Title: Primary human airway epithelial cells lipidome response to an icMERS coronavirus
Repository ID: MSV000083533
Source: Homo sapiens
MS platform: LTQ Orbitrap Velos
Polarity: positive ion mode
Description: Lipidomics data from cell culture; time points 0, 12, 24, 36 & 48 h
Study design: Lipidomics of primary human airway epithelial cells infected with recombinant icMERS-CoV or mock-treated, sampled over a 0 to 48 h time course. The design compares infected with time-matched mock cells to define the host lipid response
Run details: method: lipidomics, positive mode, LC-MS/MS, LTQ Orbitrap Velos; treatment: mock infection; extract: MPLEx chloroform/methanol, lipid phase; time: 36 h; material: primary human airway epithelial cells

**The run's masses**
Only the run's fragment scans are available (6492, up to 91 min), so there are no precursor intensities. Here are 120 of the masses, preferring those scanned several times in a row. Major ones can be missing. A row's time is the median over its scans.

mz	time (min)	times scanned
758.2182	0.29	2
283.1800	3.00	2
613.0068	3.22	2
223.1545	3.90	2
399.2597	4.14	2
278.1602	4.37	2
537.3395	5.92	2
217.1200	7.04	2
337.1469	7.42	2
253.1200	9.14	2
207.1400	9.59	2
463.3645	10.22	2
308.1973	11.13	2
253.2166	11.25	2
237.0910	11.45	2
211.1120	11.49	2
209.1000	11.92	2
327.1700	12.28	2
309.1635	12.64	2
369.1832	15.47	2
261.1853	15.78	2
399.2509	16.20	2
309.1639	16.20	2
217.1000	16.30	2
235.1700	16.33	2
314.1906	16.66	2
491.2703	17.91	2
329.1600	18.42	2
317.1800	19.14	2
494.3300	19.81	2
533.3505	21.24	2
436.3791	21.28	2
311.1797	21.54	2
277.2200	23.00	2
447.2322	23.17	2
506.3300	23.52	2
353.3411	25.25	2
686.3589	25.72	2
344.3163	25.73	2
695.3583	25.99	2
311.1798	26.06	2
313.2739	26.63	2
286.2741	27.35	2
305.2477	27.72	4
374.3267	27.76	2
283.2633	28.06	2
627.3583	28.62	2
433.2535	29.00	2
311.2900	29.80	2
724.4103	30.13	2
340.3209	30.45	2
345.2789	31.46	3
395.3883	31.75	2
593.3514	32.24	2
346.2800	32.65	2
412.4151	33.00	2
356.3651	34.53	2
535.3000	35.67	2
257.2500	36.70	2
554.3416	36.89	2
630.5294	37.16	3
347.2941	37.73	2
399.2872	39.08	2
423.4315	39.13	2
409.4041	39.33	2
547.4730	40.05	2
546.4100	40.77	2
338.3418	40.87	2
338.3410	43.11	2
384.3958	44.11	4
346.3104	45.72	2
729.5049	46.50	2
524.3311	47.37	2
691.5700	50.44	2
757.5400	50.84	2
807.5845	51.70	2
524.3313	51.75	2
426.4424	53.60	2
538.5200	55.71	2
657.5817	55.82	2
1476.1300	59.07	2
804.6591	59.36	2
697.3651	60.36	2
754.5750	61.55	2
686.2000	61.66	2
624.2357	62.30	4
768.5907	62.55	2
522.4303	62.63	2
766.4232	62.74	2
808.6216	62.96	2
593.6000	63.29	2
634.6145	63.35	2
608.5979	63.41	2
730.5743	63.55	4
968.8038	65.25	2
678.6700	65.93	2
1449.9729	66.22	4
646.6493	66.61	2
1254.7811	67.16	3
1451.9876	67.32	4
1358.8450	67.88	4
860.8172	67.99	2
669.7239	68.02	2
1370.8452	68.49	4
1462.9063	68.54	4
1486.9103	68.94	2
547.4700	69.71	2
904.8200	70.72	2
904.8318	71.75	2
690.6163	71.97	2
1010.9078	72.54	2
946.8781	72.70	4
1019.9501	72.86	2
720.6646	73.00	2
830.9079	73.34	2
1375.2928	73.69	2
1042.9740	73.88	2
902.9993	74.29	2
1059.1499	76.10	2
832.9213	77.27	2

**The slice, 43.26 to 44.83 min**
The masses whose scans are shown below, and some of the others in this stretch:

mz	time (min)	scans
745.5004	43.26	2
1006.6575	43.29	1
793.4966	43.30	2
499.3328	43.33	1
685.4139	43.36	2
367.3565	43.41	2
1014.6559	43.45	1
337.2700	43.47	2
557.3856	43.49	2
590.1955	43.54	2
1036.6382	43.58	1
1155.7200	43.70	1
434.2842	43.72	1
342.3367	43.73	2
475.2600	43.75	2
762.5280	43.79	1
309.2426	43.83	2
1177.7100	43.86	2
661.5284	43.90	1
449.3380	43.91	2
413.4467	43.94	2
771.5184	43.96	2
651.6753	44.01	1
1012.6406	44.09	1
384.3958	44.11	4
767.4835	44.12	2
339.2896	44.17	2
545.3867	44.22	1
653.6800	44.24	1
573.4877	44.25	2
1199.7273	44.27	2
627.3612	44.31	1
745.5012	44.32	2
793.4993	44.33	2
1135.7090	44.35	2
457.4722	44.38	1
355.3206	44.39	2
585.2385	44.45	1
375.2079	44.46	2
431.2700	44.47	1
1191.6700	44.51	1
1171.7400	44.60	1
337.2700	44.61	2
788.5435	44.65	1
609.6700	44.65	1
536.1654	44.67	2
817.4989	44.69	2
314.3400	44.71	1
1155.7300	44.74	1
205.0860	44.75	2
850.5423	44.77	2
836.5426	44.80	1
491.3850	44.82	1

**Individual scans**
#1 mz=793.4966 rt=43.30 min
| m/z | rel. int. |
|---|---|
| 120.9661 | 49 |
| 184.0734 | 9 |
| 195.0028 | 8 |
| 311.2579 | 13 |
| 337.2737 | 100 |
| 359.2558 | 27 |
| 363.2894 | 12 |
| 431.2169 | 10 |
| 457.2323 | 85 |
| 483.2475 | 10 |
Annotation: Tentative composition C42H75NaO10P+.
Peak assignments: 195.0028 = C3H9NaO6P+; 311.2579 = C19H35O3+; 337.2737 = C21H37O3+; 359.2558 = C21H36NaO3+; 363.2894 = C23H39O3+; 431.2169 = C19H37NaO7P+; 457.2323 = C21H39NaO7P+; 483.2475 = C23H41NaO7P+

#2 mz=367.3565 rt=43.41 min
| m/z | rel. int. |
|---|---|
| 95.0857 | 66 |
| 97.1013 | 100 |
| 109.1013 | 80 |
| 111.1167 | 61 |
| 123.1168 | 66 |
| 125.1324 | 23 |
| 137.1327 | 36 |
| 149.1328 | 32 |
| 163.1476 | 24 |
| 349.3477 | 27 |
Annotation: C24H47O2+; most likely C24H46O2 as [M+H]+. No structure assigned. Estimated probability 0.93.
Peak assignments: 95.0857 = C7H11+; 97.1013 = C7H13+; 109.1013 = C8H13+; 111.1167 = C8H15+; 123.1168 = C9H15+; 125.1324 = C9H17+; 137.1327 = C10H17+; 149.1328 = C11H17+; 163.1476 = C12H19+; 349.3477 = C24H45O+ (H2O lost)

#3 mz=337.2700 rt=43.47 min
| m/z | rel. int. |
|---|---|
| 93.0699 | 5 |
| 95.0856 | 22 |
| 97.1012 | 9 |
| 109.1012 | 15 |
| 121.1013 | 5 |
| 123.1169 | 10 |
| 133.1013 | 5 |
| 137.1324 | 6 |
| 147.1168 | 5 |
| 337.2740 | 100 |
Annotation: Low-mass fragments fit 137.1324 C10H17+, 133.1013 C10H13+, 123.1169 C9H15+, 121.1013 C9H13+, 109.1012 C8H13+, 97.1012 C7H13+, 95.0856 C7H11+, 93.0699 C7H9+.

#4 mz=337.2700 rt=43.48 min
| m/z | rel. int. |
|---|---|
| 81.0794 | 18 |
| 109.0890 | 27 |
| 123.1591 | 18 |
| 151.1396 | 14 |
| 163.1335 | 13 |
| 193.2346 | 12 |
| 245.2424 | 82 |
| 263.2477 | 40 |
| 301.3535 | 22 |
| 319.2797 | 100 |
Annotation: Low-mass fragments fit 163.1335 C8H19O3+.

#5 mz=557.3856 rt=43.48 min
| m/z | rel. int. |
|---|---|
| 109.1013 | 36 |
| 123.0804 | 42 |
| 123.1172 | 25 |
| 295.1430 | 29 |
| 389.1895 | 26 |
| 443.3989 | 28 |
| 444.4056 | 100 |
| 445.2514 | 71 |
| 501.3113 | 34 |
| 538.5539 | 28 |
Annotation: Low-mass fragments fit 123.1172 C9H15+, 109.1013 C8H13+.

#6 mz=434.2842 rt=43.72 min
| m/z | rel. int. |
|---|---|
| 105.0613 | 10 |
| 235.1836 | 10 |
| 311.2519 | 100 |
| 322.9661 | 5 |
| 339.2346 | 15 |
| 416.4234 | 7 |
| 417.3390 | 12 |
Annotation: Ranked ion formulas (unconfirmed): C24H40N3O2S+, score 0.09.

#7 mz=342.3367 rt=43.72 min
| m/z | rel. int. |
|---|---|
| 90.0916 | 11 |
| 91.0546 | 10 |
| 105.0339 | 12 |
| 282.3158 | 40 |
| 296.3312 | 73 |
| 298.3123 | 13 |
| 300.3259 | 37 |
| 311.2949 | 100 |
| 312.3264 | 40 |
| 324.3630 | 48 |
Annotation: C21H44NO2+; most likely C21H43NO2 as [M+H]+. No structure assigned. Estimated probability 0.90.
Structure candidates for C21H43NO2 [M+H]+, most likely first: CCCCCCCCCCCCCCCNC(CC(C)C)C(=O)O: 0.14; CCCCCCCCCCCCCCCNC(C(=O)O)C(C)CC: 0.09; not listed: 0.77
Peak assignments: 90.0916 = C4H12NO+; 91.0546 = C7H7+; 282.3158 = C19H40N+ (C2H4O2 lost); 296.3312 = C20H42N+ (CH2O2 lost); 298.3123 = C19H40NO+ (C2H4O lost); 300.3259 = C19H42NO+ (C2H2O lost); 311.2949 = C20H39O2+ (CH5N lost); 312.3264 = C20H42NO+ (CH2O lost)

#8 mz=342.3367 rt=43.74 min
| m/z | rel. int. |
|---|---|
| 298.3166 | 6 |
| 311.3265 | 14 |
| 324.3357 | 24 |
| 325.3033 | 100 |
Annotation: Tentative composition C21H44NO2+. Much of the strong signal is not assigned to this ion.

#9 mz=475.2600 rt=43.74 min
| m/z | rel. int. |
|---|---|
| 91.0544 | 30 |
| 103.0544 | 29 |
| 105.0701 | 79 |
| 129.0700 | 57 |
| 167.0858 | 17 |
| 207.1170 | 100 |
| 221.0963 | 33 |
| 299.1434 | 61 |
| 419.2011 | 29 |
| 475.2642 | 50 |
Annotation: Ranked ion formulas (unconfirmed): C29H35N2O4+, score 0.12. Low-mass fragments fit 129.0700 C10H9+, 105.0701 C8H9+, 103.0544 C8H7+, 91.0544 C7H7+.

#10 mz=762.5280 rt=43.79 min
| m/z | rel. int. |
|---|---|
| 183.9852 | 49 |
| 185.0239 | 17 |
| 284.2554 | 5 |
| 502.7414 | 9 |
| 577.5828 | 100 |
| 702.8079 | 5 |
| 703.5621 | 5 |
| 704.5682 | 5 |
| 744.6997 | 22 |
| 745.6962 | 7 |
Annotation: Tentative composition C40H77NO10P+. Estimated probability 0.75. Class: Glycerophospholipids.

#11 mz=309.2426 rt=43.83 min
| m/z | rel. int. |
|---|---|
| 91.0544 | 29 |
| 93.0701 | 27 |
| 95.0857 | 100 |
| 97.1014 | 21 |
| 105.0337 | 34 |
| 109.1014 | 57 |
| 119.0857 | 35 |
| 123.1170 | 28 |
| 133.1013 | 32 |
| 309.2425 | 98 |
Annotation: Tentatively the lipid MG 16:2 (C19H34O4, [M+H-H2O]+). Estimated probability 0.55.
Peak assignments: 91.0544 = C7H7+; 93.0701 = C7H9+; 95.0857 = C7H11+; 97.1014 = C7H13+; 105.0337 = C7H5O+; 109.1014 = C8H13+; 119.0857 = C9H11+ (C10H22O3 lost); 123.1170 = C9H15+ (C10H18O3 lost); 133.1013 = C10H13+ (C9H20O3 lost); 309.2425 = C19H33O3+ (precursor)

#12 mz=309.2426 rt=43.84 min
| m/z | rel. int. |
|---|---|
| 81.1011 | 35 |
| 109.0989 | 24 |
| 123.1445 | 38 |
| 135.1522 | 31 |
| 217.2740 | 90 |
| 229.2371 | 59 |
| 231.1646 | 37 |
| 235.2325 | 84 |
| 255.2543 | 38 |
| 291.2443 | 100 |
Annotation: Tentative composition C19H33O3+. This scan alone may not settle the call. Much of the strong signal is not assigned to this ion.

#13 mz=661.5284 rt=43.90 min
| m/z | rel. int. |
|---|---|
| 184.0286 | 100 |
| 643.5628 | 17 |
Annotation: Ranked ion formulas (unconfirmed): C36H74N2O6P+, score 0.17.

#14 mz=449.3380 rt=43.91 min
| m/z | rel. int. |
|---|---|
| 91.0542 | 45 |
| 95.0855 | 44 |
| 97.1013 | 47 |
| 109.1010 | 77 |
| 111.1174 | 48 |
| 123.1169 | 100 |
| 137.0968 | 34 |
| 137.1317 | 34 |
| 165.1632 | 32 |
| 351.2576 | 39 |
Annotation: Tentative composition C26H45N2O4+. This scan alone may not settle the call. Estimated probability 0.75.
Peak assignments: 91.0542 = C7H7+; 95.0855 = C7H11+; 97.1013 = C7H13+; 109.1010 = C8H13+; 111.1174 = C8H15+; 123.1169 = C9H15+; 137.0968 = C9H13O+; 137.1317 = C10H17+; 165.1632 = C12H21+; 351.2576 = C24H33NO+•

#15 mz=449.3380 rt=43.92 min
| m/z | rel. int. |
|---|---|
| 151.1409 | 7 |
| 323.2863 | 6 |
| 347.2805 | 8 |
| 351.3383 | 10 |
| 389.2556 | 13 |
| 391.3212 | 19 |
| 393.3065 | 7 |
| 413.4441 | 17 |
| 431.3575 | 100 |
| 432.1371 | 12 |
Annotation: Tentative composition C26H45N2O4+. This scan alone may not settle the call.

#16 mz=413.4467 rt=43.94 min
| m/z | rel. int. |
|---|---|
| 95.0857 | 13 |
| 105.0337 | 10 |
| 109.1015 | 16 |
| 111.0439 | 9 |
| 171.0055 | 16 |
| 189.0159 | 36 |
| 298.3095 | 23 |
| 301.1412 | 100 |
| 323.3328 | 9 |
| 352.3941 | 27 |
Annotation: Low-mass fragments fit 109.1015 C8H13+, 95.0857 C7H11+.

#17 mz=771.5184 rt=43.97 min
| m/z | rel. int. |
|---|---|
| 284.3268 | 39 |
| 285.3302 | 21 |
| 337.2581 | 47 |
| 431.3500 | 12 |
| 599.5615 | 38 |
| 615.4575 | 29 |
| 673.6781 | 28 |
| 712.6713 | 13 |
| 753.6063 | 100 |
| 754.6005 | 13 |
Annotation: Tentative composition C42H76O10P+. This scan alone may not settle the call. Much of the strong signal is not assigned to this ion.

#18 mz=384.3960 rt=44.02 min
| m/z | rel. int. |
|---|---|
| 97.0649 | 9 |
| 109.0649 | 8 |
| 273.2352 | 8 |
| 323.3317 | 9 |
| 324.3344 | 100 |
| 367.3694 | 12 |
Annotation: Losses from the precursor: NH3 to 367.3694. Low-mass fragments fit 109.0649 C7H9O+, 97.0649 C6H9O+.

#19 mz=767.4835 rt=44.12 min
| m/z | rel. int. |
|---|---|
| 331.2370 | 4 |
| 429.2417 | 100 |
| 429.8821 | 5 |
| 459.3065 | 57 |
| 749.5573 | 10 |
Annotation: C40H73NaO10P+; most likely C40H73O10P as [M+Na]+. No structure assigned. This scan alone may not settle the call. Estimated probability 0.87.
Peak assignments: 331.2370 = C16H37NaO3P+; 429.2417 = C22H38O6P+

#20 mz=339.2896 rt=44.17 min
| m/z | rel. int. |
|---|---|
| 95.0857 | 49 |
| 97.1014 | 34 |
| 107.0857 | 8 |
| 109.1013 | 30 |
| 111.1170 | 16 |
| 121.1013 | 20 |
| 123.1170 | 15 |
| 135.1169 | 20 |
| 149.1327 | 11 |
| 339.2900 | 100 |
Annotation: Composition C21H39O3+; not identified further. Estimated probability 1.00.
Peak assignments: 95.0857 = C7H11+; 97.1014 = C7H13+; 107.0857 = C8H11+; 109.1013 = C8H13+; 111.1170 = C8H15+; 121.1013 = C9H13+; 123.1170 = C9H15+; 135.1169 = C10H15+; 149.1327 = C11H17+ (C10H22O3 lost); 339.2900 = C21H39O3+ (precursor)

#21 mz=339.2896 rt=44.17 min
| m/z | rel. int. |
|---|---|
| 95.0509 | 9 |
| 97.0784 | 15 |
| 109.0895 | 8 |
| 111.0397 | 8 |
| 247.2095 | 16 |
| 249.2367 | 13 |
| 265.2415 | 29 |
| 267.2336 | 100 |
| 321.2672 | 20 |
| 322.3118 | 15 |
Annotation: Composition C21H39O3+; not identified further. This scan alone may not settle the call.

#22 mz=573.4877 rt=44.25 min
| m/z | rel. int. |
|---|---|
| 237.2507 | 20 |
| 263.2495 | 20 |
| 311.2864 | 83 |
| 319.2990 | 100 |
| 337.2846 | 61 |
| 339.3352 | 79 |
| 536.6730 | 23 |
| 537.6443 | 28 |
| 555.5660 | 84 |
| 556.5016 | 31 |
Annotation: Tentative composition C37H65O4+.

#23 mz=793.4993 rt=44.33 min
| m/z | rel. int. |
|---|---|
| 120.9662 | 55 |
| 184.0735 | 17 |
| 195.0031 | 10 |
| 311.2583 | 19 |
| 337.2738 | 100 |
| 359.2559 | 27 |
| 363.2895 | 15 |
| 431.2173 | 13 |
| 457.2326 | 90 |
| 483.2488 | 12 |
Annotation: Tentative composition C42H75NaO10P+.
Peak assignments: 195.0031 = C3H9NaO6P+; 311.2583 = C19H35O3+; 337.2738 = C21H37O3+; 359.2559 = C21H36NaO3+; 363.2895 = C23H39O3+; 431.2173 = C19H37NaO7P+; 457.2326 = C21H39NaO7P+

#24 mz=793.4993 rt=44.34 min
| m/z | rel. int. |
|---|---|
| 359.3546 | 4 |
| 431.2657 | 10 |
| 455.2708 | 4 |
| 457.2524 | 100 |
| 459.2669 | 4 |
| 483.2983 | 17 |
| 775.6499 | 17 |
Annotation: Tentative composition C42H75NaO10P+. Another ion of the same compound would help confirm this.

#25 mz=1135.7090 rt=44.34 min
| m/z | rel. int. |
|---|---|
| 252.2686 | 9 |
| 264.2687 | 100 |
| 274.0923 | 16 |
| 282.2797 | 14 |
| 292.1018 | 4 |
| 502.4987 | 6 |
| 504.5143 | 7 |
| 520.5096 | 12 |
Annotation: Tentatively GM3 d18:1/16:0, CCCCCCCCCCCCCC=CC(O)C(COC1OC(CO)C(OC2OC(CO)C(O)C(OC3(C(=O)O)CC(O)C(NC(C)=O)C(C(O)C(O)CO)O3)C2O)C(O)C1O)NC(=O)CCCCCCCCCCCCCCC or a related isomer (C57H104N2O21, [M+H-H2O]+). Estimated probability 0.51.
Structure candidates for C57H104N2O21 [M+H-H2O]+, most likely first: GM3 d18:1/16:0, CCCCCCCCCCCCCC=CC(O)C(COC1OC(CO)C(OC2OC(CO)C(O)C(OC3(C(=O)O)CC(O)C(NC(C)=O)C(C(O)C(O)CO)O3)C2O)C(O)C1O)NC(=O)CCCCCCCCCCCCCCC: 0.30; not listed: 0.70
Peak assignments: 252.2686 = C17H34N+; 264.2687 = C18H34N+; 274.0923 = C11H16NO7+; 282.2797 = C18H36NO+; 292.1018 = C11H18NO8+; 502.4987 = C34H64NO+; 504.5143 = C34H66NO+

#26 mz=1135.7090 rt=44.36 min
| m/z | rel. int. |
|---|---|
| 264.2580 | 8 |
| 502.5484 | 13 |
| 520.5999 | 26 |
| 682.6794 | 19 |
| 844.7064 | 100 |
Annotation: C57H103N2O20+; most likely C57H104N2O21 as [M+H-H2O]+. No structure assigned. This scan alone may not settle the call. Estimated probability 0.75.
Structure candidates for C57H104N2O21 [M+H-H2O]+, most likely first: GM3 d18:1/16:0, CCCCCCCCCCCCCC=CC(O)C(COC1OC(CO)C(OC2OC(CO)C(O)C(OC3(C(=O)O)CC(O)C(NC(C)=O)C(C(O)C(O)CO)O3)C2O)C(O)C1O)NC(=O)CCCCCCCCCCCCCCC: 0.21; not listed: 0.79

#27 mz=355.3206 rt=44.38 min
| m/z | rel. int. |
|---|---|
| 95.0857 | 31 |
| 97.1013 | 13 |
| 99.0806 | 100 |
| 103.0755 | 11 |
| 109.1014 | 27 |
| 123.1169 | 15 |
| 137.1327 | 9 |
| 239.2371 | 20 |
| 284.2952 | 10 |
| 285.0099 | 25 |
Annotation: C22H43O3+; most likely C22H42O3 as [M+H]+. No structure assigned. Estimated probability 0.82.
Peak assignments: 95.0857 = C7H11+; 97.1013 = C7H13+; 99.0806 = C6H11O+; 103.0755 = C5H11O2+; 109.1014 = C8H13+; 123.1169 = C9H15+; 137.1327 = C10H17+; 239.2371 = C16H31O+ (C6H12O2 lost)

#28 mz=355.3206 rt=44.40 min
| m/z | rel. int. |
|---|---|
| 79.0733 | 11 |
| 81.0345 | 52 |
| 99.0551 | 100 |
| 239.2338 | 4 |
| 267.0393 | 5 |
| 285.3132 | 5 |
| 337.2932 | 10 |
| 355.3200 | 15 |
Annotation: Composition C22H43O3+; not identified further. This scan alone may not settle the call.

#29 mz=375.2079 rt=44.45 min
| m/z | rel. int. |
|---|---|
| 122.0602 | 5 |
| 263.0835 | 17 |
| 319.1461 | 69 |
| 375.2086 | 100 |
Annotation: Ranked ion formulas (unconfirmed): C21H28FN2O3+, score 0.31. Losses from the precursor: C4H8 to 319.1461. Low-mass fragments fit 122.0602 C7H8NO+.

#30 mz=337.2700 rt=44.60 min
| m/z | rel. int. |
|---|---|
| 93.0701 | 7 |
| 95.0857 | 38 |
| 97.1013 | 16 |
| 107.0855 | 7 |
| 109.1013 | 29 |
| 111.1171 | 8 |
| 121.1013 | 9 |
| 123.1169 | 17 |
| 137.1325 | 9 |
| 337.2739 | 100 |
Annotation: Low-mass fragments fit 137.1325 C10H17+, 123.1169 C9H15+, 121.1013 C9H13+, 111.1171 C8H15+, 109.1013 C8H13+, 107.0855 C8H11+, 97.1013 C7H13+, 95.0857 C7H11+, 93.0701 C7H9+.

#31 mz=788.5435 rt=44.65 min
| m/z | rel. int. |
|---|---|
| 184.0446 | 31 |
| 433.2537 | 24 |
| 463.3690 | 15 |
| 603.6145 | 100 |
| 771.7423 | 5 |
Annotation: Tentative composition C42H79NO10P+. Much of the strong signal is not assigned to this ion.

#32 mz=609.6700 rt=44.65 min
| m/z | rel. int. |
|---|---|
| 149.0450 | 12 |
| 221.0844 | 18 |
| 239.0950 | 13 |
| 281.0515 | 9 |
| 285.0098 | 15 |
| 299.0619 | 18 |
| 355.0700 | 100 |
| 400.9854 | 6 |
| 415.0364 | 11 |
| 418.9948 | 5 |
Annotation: Reads as siloxane background ion. Estimated probability 0.95.

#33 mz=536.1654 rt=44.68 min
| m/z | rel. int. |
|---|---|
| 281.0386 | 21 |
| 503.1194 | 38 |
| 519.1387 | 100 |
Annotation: Reads as siloxane background ion. This scan alone may not settle the call. Estimated probability 0.93.

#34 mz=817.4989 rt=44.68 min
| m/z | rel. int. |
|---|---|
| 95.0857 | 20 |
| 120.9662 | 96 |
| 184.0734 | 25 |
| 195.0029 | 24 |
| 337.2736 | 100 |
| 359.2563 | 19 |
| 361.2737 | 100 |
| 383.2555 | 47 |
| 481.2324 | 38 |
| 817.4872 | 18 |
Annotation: Tentative composition C44H75NaO10P+.
Peak assignments: 95.0857 = C7H11+; 195.0029 = C3H9NaO6P+; 337.2736 = C21H37O3+; 359.2563 = C21H36NaO3+; 361.2737 = C23H37O3+; 481.2324 = C23H39NaO7P+

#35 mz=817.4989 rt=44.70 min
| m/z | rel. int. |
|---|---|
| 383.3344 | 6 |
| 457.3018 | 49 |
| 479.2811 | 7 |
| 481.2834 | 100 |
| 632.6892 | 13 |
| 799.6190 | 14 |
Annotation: Tentative composition C44H75NaO10P+.
Peak assignments: 481.2834 = C28H43NaO3P+

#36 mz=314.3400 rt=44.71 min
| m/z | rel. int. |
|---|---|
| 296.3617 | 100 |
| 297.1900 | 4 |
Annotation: Tentative composition C20H44NO+. This scan alone may not settle the call.

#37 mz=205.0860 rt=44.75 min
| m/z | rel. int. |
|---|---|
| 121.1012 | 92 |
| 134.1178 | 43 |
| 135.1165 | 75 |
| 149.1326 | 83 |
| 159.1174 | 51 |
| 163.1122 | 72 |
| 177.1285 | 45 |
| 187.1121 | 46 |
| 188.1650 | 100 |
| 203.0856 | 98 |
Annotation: Tentative composition C12H13O3+. This spectrum alone may not be enough to confirm it.

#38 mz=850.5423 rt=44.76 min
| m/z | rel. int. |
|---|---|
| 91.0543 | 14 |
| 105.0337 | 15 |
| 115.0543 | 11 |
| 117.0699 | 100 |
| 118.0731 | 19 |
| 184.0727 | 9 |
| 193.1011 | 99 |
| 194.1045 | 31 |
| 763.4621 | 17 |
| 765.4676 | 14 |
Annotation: Low-mass fragments fit 117.0699 C9H9+, 115.0543 C9H7+, 91.0543 C7H7+.

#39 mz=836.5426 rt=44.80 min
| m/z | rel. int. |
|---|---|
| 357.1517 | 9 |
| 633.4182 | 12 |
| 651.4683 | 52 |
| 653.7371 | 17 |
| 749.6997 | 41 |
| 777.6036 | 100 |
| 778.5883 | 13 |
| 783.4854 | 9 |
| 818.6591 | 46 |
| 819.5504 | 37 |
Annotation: Tentative composition C46H79NO10P+. This scan alone may not settle the call. Much of the strong signal is not assigned to this ion.

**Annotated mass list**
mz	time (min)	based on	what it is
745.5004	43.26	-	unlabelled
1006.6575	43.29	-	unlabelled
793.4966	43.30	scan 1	tentatively C42H75NaO10P+
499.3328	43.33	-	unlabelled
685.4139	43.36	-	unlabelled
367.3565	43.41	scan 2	probably C24H46O2 [M+H]+
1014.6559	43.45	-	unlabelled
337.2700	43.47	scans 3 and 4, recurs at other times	unlabelled (perhaps background, or a peak's tail)
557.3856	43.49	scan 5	unlabelled
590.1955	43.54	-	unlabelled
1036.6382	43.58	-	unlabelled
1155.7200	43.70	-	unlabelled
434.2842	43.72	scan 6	unlabelled
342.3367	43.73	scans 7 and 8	probably C21H43NO2 [M+H]+
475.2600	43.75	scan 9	unlabelled
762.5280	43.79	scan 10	tentatively C40H77NO10P+
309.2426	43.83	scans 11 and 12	tentatively MG 16:2, C19H34O4 [M+H-H2O]+
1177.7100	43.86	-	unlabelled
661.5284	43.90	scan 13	unlabelled
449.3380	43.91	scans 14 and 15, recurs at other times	tentatively C26H45N2O4+ (perhaps background, or a peak's tail)
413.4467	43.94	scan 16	unlabelled
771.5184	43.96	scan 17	tentatively C42H76O10P+ (the spectrum may be mixed)
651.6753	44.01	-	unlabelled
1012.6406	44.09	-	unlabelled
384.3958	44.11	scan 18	unlabelled
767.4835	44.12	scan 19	probably C40H73O10P [M+Na]+
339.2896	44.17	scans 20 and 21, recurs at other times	C21H39O3+ (perhaps background, or a peak's tail)
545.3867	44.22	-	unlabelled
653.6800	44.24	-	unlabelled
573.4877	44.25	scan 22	tentatively C37H65O4+
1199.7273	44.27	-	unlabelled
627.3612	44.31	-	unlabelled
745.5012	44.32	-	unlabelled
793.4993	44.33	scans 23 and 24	tentatively C42H75NaO10P+
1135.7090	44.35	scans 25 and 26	tentatively GM3 d18:1/16:0 or an isomer, C57H104N2O21 [M+H-H2O]+
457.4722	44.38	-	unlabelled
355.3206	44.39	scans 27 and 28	probably C22H42O3 [M+H]+
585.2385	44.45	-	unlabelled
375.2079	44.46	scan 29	unlabelled
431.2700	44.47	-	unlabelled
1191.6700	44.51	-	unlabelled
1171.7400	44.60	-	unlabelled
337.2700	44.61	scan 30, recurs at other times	unlabelled (perhaps background, or a peak's tail)
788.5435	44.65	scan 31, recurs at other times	tentatively C42H79NO10P+ (the spectrum may be mixed) (perhaps background, or a peak's tail)
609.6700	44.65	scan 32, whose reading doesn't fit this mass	unlabelled
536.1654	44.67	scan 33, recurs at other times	probably a siloxane background ion (perhaps background, or a peak's tail)
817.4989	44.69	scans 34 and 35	tentatively C44H75NaO10P+
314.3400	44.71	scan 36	tentatively C20H44NO+
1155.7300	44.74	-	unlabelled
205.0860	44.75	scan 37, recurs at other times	tentatively C12H13O3+ (perhaps background, or a peak's tail)
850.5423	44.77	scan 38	unlabelled
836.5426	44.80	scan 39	tentatively C46H79NO10P+ (the spectrum may be mixed)
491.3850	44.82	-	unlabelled